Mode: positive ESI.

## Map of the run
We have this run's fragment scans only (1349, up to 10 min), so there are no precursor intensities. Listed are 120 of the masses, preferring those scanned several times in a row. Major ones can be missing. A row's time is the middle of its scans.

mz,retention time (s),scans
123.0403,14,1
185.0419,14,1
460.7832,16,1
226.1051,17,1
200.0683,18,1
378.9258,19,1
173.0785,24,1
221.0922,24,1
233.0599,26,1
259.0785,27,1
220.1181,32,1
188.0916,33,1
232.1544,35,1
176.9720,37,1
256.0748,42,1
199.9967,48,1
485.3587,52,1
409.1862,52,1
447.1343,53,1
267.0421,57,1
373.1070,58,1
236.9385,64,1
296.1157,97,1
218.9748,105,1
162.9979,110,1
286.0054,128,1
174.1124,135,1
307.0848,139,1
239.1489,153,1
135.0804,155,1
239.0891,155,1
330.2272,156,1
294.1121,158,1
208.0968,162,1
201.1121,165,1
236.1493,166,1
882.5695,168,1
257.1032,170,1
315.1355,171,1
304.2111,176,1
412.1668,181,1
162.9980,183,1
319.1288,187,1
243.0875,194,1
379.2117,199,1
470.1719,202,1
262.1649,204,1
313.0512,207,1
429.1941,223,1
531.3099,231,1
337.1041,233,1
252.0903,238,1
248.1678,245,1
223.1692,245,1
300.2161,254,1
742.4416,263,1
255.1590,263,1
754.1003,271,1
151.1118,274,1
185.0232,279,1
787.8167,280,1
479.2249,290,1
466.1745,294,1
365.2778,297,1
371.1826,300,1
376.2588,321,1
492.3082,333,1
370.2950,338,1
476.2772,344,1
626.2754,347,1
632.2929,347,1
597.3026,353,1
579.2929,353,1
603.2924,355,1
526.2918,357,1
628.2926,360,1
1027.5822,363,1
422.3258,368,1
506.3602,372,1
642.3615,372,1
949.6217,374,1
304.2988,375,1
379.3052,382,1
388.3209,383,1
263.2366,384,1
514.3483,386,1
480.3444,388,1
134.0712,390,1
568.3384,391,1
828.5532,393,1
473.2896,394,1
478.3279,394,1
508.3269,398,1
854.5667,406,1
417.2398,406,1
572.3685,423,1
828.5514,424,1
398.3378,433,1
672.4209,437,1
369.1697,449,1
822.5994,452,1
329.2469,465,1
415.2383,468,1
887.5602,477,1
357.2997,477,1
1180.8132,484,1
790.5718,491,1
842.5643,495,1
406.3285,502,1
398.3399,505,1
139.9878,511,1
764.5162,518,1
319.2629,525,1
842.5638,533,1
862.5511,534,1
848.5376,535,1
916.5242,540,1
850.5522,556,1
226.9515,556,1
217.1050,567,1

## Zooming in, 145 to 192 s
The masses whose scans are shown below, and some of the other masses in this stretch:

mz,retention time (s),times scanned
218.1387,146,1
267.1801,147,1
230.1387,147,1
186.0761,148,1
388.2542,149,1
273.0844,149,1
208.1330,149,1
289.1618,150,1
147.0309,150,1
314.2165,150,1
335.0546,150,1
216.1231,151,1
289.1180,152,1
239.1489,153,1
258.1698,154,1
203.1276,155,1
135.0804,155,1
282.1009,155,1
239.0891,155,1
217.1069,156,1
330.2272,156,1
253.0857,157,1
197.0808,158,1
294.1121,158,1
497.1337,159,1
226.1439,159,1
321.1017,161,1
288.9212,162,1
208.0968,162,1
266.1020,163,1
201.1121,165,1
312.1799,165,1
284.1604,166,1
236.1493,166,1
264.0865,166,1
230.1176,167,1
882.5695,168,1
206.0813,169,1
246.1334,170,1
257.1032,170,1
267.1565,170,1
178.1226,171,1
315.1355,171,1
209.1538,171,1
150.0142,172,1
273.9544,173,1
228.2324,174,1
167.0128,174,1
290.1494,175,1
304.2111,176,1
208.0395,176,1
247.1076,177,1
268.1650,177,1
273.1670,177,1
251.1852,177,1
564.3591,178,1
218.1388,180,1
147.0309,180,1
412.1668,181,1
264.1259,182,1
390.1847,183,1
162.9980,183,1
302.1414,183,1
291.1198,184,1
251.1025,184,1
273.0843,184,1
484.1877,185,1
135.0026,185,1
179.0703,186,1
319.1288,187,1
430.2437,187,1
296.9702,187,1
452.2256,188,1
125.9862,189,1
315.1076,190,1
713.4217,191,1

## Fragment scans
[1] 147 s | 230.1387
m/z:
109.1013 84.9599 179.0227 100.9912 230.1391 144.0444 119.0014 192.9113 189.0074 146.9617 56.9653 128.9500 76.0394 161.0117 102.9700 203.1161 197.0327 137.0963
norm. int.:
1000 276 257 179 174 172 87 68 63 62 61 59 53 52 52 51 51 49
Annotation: Tentative composition C11H20NO4+.

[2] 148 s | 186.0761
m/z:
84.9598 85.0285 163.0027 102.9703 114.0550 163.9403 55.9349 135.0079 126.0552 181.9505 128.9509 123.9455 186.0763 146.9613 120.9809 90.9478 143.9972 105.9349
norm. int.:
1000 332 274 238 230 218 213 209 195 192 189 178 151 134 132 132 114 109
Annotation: Mass differences fit C2H4O2 to 126.0552. Tentative composition C8H12NO4+. This ion alone may not settle the call. Much of the strong signal is not assigned to this ion.

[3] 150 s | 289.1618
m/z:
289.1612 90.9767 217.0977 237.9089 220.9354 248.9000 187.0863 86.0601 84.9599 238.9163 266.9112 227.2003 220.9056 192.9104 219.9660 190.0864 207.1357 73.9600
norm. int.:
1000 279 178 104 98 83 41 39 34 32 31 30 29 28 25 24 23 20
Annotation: The ion is C12H26NaO6+. This ion alone may not settle the call.

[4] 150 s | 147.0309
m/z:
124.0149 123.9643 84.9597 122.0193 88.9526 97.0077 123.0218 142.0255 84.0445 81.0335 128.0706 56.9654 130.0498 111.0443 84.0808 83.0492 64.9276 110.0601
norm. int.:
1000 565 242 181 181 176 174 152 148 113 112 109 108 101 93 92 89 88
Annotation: Fragments with one fitting formula: 84.0445 C4H6NO+, 83.0492 C5H7O+, 81.0335 C5H5O+.

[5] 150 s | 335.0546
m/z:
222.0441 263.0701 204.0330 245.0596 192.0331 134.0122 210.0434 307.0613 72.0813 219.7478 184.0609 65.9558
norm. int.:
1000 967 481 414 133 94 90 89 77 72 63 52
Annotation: Likely calcium adduct ion: CaC13H15N2O6+.

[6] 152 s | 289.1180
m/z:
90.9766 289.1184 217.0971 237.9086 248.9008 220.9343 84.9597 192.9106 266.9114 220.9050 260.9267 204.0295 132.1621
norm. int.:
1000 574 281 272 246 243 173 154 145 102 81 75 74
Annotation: The ion is C15H17N2O4+. A better scan would help confirm this. Much of the strong signal is not assigned to this ion.

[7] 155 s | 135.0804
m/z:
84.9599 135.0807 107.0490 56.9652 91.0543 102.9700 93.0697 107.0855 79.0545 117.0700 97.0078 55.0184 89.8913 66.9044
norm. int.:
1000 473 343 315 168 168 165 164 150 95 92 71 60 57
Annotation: Mass differences fit CO to 107.0855, C2H4 to 107.0490, C2H2O to 93.0697. The ion is C9H11O+.

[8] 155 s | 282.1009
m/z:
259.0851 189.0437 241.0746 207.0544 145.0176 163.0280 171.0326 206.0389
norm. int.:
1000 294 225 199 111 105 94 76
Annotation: Likely metal adduct ion.

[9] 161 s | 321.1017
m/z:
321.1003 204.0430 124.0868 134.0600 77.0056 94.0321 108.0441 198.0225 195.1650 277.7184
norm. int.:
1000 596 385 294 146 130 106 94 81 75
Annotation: [M+H]+ of C14H16N4O3S; best candidate, uncertain: N4-Acetylsulfamethazine, CC(=O)Nc1ccc(S(=O)(=O)Nc2nc(C)cc(C)n2)cc1. Likely class: Benzene and substituted derivatives.
Possible structures for C14H16N4O3S [M+H]+ (probability): N4-Acetylsulfamethazine, CC(=O)Nc1ccc(S(=O)(=O)Nc2nc(C)cc(C)n2)cc1: 61%; CC(=O)Nc1ccc(S(=O)(=O)Nc2cc(C)nc(C)n2)cc1: 8%; other: 31%

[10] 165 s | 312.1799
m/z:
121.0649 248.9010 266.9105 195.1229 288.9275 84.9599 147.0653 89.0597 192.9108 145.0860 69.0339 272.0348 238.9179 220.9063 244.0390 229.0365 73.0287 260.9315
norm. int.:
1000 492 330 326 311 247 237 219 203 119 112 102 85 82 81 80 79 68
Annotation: Fragments with one fitting formula: 147.0653 C6H11O4+, 145.0860 C7H13O3+, 121.0649 C8H9O+, 89.0597 C4H9O2+, 69.0339 C4H5O+. Possible markers: 89.0597 (polyethylene glycol unit).

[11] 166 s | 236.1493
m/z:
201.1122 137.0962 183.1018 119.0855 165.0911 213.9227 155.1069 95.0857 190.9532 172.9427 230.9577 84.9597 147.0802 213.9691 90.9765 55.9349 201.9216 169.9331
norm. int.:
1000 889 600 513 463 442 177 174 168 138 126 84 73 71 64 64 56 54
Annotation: Mass differences fit H2O + NH3 to 201.1122. [M+NH4]+ of C10H18O5; a weak lead is Hydroxysebacic acid, O=C(O)CCCCCCC(O)CC(=O)O or something close to it.
Possible structures for C10H18O5 [M+NH4]+ (probability): Hydroxysebacic acid, O=C(O)CCCCCCC(O)CC(=O)O: 44%; 2-Hydroxydecanedioic acid, O=C(O)CCCCCCCC(O)C(=O)O: 5%; 5-Hydroxysebacate, O=C(O)CCCCC(O)CCCC(=O)O: 5%; 4-hydroxydecanedioic acid, O=C(O)CCCCCC(O)CCC(=O)O: 4%; other: 42%

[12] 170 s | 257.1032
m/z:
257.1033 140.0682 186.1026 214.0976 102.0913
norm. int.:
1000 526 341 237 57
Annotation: Mass differences fit HNCO to 214.0976. The ion is C13H13N4O2+.

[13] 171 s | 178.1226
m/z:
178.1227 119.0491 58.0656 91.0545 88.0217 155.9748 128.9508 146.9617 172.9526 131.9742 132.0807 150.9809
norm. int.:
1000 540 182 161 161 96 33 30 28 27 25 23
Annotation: Mass differences fit C3H9N to 119.0491. The ion is C11H16NO+. A better scan would help confirm this.

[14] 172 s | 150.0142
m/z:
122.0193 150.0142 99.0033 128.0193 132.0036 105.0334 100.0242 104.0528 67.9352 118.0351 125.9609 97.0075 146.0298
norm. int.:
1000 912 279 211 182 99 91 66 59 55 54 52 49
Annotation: Mass differences fit H2O to 132.0036, CO to 122.0193.

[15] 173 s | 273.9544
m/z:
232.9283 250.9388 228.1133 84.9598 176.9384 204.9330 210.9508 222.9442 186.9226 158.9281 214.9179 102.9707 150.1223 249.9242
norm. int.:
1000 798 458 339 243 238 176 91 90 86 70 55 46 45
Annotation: Likely inorganic or metal-containing ion.

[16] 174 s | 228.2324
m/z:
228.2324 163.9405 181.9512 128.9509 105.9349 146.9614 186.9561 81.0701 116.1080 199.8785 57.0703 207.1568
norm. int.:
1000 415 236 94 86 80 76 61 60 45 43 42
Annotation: Likely inorganic or metal-containing ion.

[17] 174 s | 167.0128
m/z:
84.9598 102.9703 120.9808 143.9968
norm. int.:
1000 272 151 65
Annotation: Likely inorganic or metal-containing ion.

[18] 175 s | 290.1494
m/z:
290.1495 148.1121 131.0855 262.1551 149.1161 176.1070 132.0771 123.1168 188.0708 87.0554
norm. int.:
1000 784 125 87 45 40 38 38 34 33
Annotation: Mass differences fit CO to 262.1551. Fragments with one fitting formula: 148.1121 C10H14N+, 131.0855 C10H11+. Formula candidates: C15H20N3O3+, score 0.79. The first would be C15H19N3O3 as [M+H]+.

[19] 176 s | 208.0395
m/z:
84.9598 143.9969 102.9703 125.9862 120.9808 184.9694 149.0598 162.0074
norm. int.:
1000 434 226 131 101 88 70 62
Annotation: Likely calcium adduct ion: CaC7H10N3O2+.

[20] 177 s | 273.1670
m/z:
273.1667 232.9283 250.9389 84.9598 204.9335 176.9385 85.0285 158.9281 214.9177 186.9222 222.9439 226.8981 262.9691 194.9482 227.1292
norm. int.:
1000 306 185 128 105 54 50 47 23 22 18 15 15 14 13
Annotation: The ion is C12H26NaO5+. This ion alone may not settle the call.

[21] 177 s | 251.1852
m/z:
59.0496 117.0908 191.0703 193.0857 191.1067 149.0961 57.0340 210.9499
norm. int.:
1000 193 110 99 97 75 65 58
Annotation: [M+H]+ of C12H26O5; best candidate, uncertain: Tetrapropylene glycol, CC(O)COC(C)COC(C)COC(C)CO. Likely class: Organooxygen compounds.
Possible structures for C12H26O5 [M+H]+ (probability): Tetrapropylene glycol, CC(O)COC(C)COC(C)COC(C)CO: 60%; CC(O)COC(C)COCC(C)OCC(C)O: 5%; 3-[3-[3-(3-hydroxypropoxy)propoxy]propoxy]propan-1-ol, OCCCOCCCOCCCOCCCO: 4%; 1-[2-[2-(2-hydroxypropoxy)propoxy]propoxy]propan-2-ol, CC(O)COCC(C)OCC(C)OCC(C)O: 3%; CC(O)COCC(C)OC(C)COCC(C)O: 3%; other: 25%

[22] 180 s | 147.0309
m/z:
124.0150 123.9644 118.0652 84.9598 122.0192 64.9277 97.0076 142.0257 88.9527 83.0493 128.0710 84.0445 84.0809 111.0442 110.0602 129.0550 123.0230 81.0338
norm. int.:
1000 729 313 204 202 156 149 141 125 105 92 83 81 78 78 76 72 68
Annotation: Fragments with one fitting formula: 84.0445 C4H6NO+, 83.0493 C5H7O+, 81.0338 C5H5O+.

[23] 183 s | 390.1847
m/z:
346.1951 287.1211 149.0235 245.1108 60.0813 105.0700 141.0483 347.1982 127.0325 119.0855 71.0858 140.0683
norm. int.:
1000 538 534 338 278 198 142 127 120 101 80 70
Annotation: Mass differences fit CO2 to 346.1951. Fragments with one fitting formula: 119.0855 C9H11+, 105.0700 C8H9+, 71.0858 C5H11+, 60.0813 C3H10N+. Formula candidates: C20H28N3O3S+, score 0.69. The first would be C20H27N3O3S as [M+H]+.

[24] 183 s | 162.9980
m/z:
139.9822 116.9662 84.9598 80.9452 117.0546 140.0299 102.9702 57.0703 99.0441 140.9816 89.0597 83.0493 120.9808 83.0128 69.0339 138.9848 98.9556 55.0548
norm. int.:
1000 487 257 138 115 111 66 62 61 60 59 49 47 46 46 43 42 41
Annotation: Likely inorganic or metal-containing ion. A better scan would help confirm this.

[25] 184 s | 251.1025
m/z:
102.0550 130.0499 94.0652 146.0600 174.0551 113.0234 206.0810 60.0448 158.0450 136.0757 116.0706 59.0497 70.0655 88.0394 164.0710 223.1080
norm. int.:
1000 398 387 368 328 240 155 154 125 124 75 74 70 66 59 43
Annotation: Mass differences fit CH3NO to 206.0810. [M+H]+ of C12H14N2O4; a weak lead is methyl 4-(2-aminophenyl)-2-formamido-4-oxobutanoate, COC(=O)C(CC(=O)c1ccccc1N)NC=O or something close to it. Likely class: Carboxylic acids and derivatives.
Possible structures for C12H14N2O4 [M+H]+ (probability): methyl 4-(2-aminophenyl)-2-formamido-4-oxobutanoate, COC(=O)C(CC(=O)c1ccccc1N)NC=O: 34%; other: 66%

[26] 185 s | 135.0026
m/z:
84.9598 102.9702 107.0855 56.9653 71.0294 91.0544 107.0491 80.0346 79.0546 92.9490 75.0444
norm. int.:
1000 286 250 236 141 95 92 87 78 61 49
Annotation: Unknown.

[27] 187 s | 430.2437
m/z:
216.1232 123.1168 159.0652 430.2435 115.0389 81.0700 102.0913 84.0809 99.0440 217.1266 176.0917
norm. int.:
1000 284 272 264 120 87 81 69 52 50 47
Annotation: Likely COC(=O)CCC(=O)OCCN1C(C)(C)CC(OC(=O)CCC(=O)OC)CC1(C)C (C21H35NO8, [M+H]+). Likely class: Carboxylic acids and derivatives.
Possible structures for C21H35NO8 [M+H]+ (probability): COC(=O)CCC(=O)OCCN1C(C)(C)CC(OC(=O)CCC(=O)OC)CC1(C)C: 78%; other: 22%

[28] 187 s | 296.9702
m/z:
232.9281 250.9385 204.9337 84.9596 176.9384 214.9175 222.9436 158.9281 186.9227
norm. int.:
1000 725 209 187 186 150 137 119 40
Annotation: Likely inorganic or metal-containing ion.

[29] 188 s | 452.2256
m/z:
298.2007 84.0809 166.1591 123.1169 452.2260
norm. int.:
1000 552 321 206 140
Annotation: Appears at about the same time as scan 27, and the two masses fit one molecule, C21H35NO8, as [M+H]+ there and [M+Na]+ here. [M+Na]+ of C21H35NO8; best candidate, uncertain: COC(=O)CCC(=O)OCCN1C(C)(C)CC(OC(=O)CCC(=O)OC)CC1(C)C.
Possible structures for C21H35NO8 [M+Na]+ (probability): COC(=O)CCC(=O)OCCN1C(C)(C)CC(OC(=O)CCC(=O)OC)CC1(C)C: 52%; other: 48%

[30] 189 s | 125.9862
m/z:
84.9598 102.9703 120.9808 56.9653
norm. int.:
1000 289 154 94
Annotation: Likely calcium adduct ion: CaC3H4NO2+.

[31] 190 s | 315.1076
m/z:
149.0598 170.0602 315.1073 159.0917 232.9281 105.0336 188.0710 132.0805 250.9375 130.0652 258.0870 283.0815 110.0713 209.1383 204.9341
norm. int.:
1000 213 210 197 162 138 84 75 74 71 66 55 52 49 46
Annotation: Ion C15H15N4O4+, likely [M+H]+ of C15H14N4O4; structure open. A better scan would help confirm this.

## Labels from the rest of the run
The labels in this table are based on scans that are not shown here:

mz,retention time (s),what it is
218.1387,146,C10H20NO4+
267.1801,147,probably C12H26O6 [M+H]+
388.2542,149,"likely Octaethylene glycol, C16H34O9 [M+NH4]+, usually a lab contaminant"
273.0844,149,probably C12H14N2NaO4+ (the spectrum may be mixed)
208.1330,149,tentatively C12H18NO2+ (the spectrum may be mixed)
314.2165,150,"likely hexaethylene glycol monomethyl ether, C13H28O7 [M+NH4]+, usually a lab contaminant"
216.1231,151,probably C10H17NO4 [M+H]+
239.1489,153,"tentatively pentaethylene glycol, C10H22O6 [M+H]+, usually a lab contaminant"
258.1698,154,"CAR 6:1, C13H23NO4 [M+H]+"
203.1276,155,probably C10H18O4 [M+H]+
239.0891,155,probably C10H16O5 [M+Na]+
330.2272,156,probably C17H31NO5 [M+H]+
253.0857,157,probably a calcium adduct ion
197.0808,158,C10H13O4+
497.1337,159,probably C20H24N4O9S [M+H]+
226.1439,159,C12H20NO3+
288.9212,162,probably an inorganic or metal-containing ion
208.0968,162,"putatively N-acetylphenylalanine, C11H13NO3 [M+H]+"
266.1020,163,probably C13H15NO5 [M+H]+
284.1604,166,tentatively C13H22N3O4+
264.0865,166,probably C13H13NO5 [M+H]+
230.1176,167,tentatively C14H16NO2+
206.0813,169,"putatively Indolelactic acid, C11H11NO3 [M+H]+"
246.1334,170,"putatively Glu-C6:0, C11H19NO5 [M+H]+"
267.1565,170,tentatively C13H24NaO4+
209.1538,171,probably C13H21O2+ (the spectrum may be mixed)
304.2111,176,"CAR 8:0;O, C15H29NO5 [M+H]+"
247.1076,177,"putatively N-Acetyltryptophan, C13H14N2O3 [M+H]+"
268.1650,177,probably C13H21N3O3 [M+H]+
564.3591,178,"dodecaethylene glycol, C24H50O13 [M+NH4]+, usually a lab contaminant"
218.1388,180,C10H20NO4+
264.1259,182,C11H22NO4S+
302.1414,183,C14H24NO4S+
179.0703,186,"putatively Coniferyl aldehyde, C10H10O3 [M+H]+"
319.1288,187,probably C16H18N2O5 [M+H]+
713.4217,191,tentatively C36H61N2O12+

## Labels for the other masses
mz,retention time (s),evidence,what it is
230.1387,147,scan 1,tentatively C11H20NO4+
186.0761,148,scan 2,tentatively C8H12NO4+ (the spectrum may be mixed)
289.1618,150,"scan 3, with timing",probably [M+Na]+ of the molecule that gives 267.1801 (C12H26O6)
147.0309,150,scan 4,not assigned
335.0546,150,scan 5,probably a calcium adduct ion
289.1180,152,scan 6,probably C15H17N2O4+ (the spectrum may be mixed)
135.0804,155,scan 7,probably C9H11O+
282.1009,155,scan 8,probably a metal adduct ion
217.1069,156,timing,probably [M+H]+ of the molecule that gives 239.0891 (C10H16O5)
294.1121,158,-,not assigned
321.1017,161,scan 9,"tentatively N4-Acetylsulfamethazine, C14H16N4O3S [M+H]+"
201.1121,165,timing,probably [M+H-H2O]+ of the molecule that gives 236.1493 (tentatively Hydroxysebacic acid or an isomer)
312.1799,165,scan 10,not assigned
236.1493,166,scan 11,"tentatively Hydroxysebacic acid or an isomer, C10H18O5 [M+NH4]+"
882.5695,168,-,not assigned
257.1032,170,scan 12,probably C13H13N4O2+
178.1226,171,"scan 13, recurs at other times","probably C11H16NO+ (perhaps background, or a peak's tail)"
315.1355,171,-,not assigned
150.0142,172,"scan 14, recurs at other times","not assigned (perhaps background, or a peak's tail)"
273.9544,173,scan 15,probably an inorganic or metal-containing ion
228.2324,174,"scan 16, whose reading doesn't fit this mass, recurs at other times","not assigned (perhaps background, or a peak's tail)"
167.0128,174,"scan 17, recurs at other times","probably an inorganic or metal-containing ion (perhaps background, or a peak's tail)"
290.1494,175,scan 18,not assigned
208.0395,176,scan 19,probably a calcium adduct ion
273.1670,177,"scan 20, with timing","probably [M+Na]+ of the molecule that gives 251.1852 (tentatively Tetrapropylene glycol), usually a lab contaminant"
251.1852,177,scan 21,"tentatively Tetrapropylene glycol, C12H26O5 [M+H]+, usually a lab contaminant"
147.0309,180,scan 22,not assigned
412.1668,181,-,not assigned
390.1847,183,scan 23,not assigned
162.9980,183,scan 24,probably an inorganic or metal-containing ion
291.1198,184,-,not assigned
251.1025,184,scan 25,"tentatively methyl 4-(2-aminophenyl)-2-formamido-4-oxobutanoate or an isomer, C12H14N2O4 [M+H]+"
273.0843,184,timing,probably [M+Na]+ of the molecule that gives 251.1025 (C12H14N2O4)
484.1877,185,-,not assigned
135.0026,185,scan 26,not assigned
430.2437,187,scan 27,"likely COC(=O)CCC(=O)OCCN1C(C)(C)CC(OC(=O)CCC(=O)OC)CC1(C)C, C21H35NO8 [M+H]+, usually a lab contaminant"
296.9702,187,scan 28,probably an inorganic or metal-containing ion
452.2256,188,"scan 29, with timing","probably [M+Na]+ of the molecule that gives 430.2437 (C21H35NO8), usually a lab contaminant"
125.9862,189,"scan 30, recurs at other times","probably a calcium adduct ion (perhaps background, or a peak's tail)"
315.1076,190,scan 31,probably C15H14N4O4 [M+H]+

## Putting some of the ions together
- At 147 s, 2 masses probably come from one molecule, C12H26O6: 267.1801 [M+H]+ and 289.1618 [M+Na]+.
- At 155 s, 2 masses probably come from one molecule, C10H16O5: 239.0891 [M+Na]+ and 217.1069 [M+H]+.
- At 166 s, 2 masses probably come from one molecule, tentatively Hydroxysebacic acid or an isomer (C10H18O5): 236.1493 [M+NH4]+ and 201.1121 [M+H-H2O]+.
- At 177 s, 2 masses probably come from one molecule, tentatively Tetrapropylene glycol (C12H26O5), usually a lab contaminant: 251.1852 [M+H]+ and 273.1670 [M+Na]+.
- At 184 s, 2 masses probably come from one molecule, tentatively methyl 4-(2-aminophenyl)-2-formamido-4-oxobutanoate or an isomer (C12H14N2O4): 251.1025 [M+H]+ and 273.0843 [M+Na]+.
- At 187 s, 2 masses probably come from one molecule, likely COC(=O)CCC(=O)OCCN1C(C)(C)CC(OC(=O)CCC(=O)OC)CC1(C)C (C21H35NO8), usually a lab contaminant: 430.2437 [M+H]+ and 452.2256 [M+Na]+.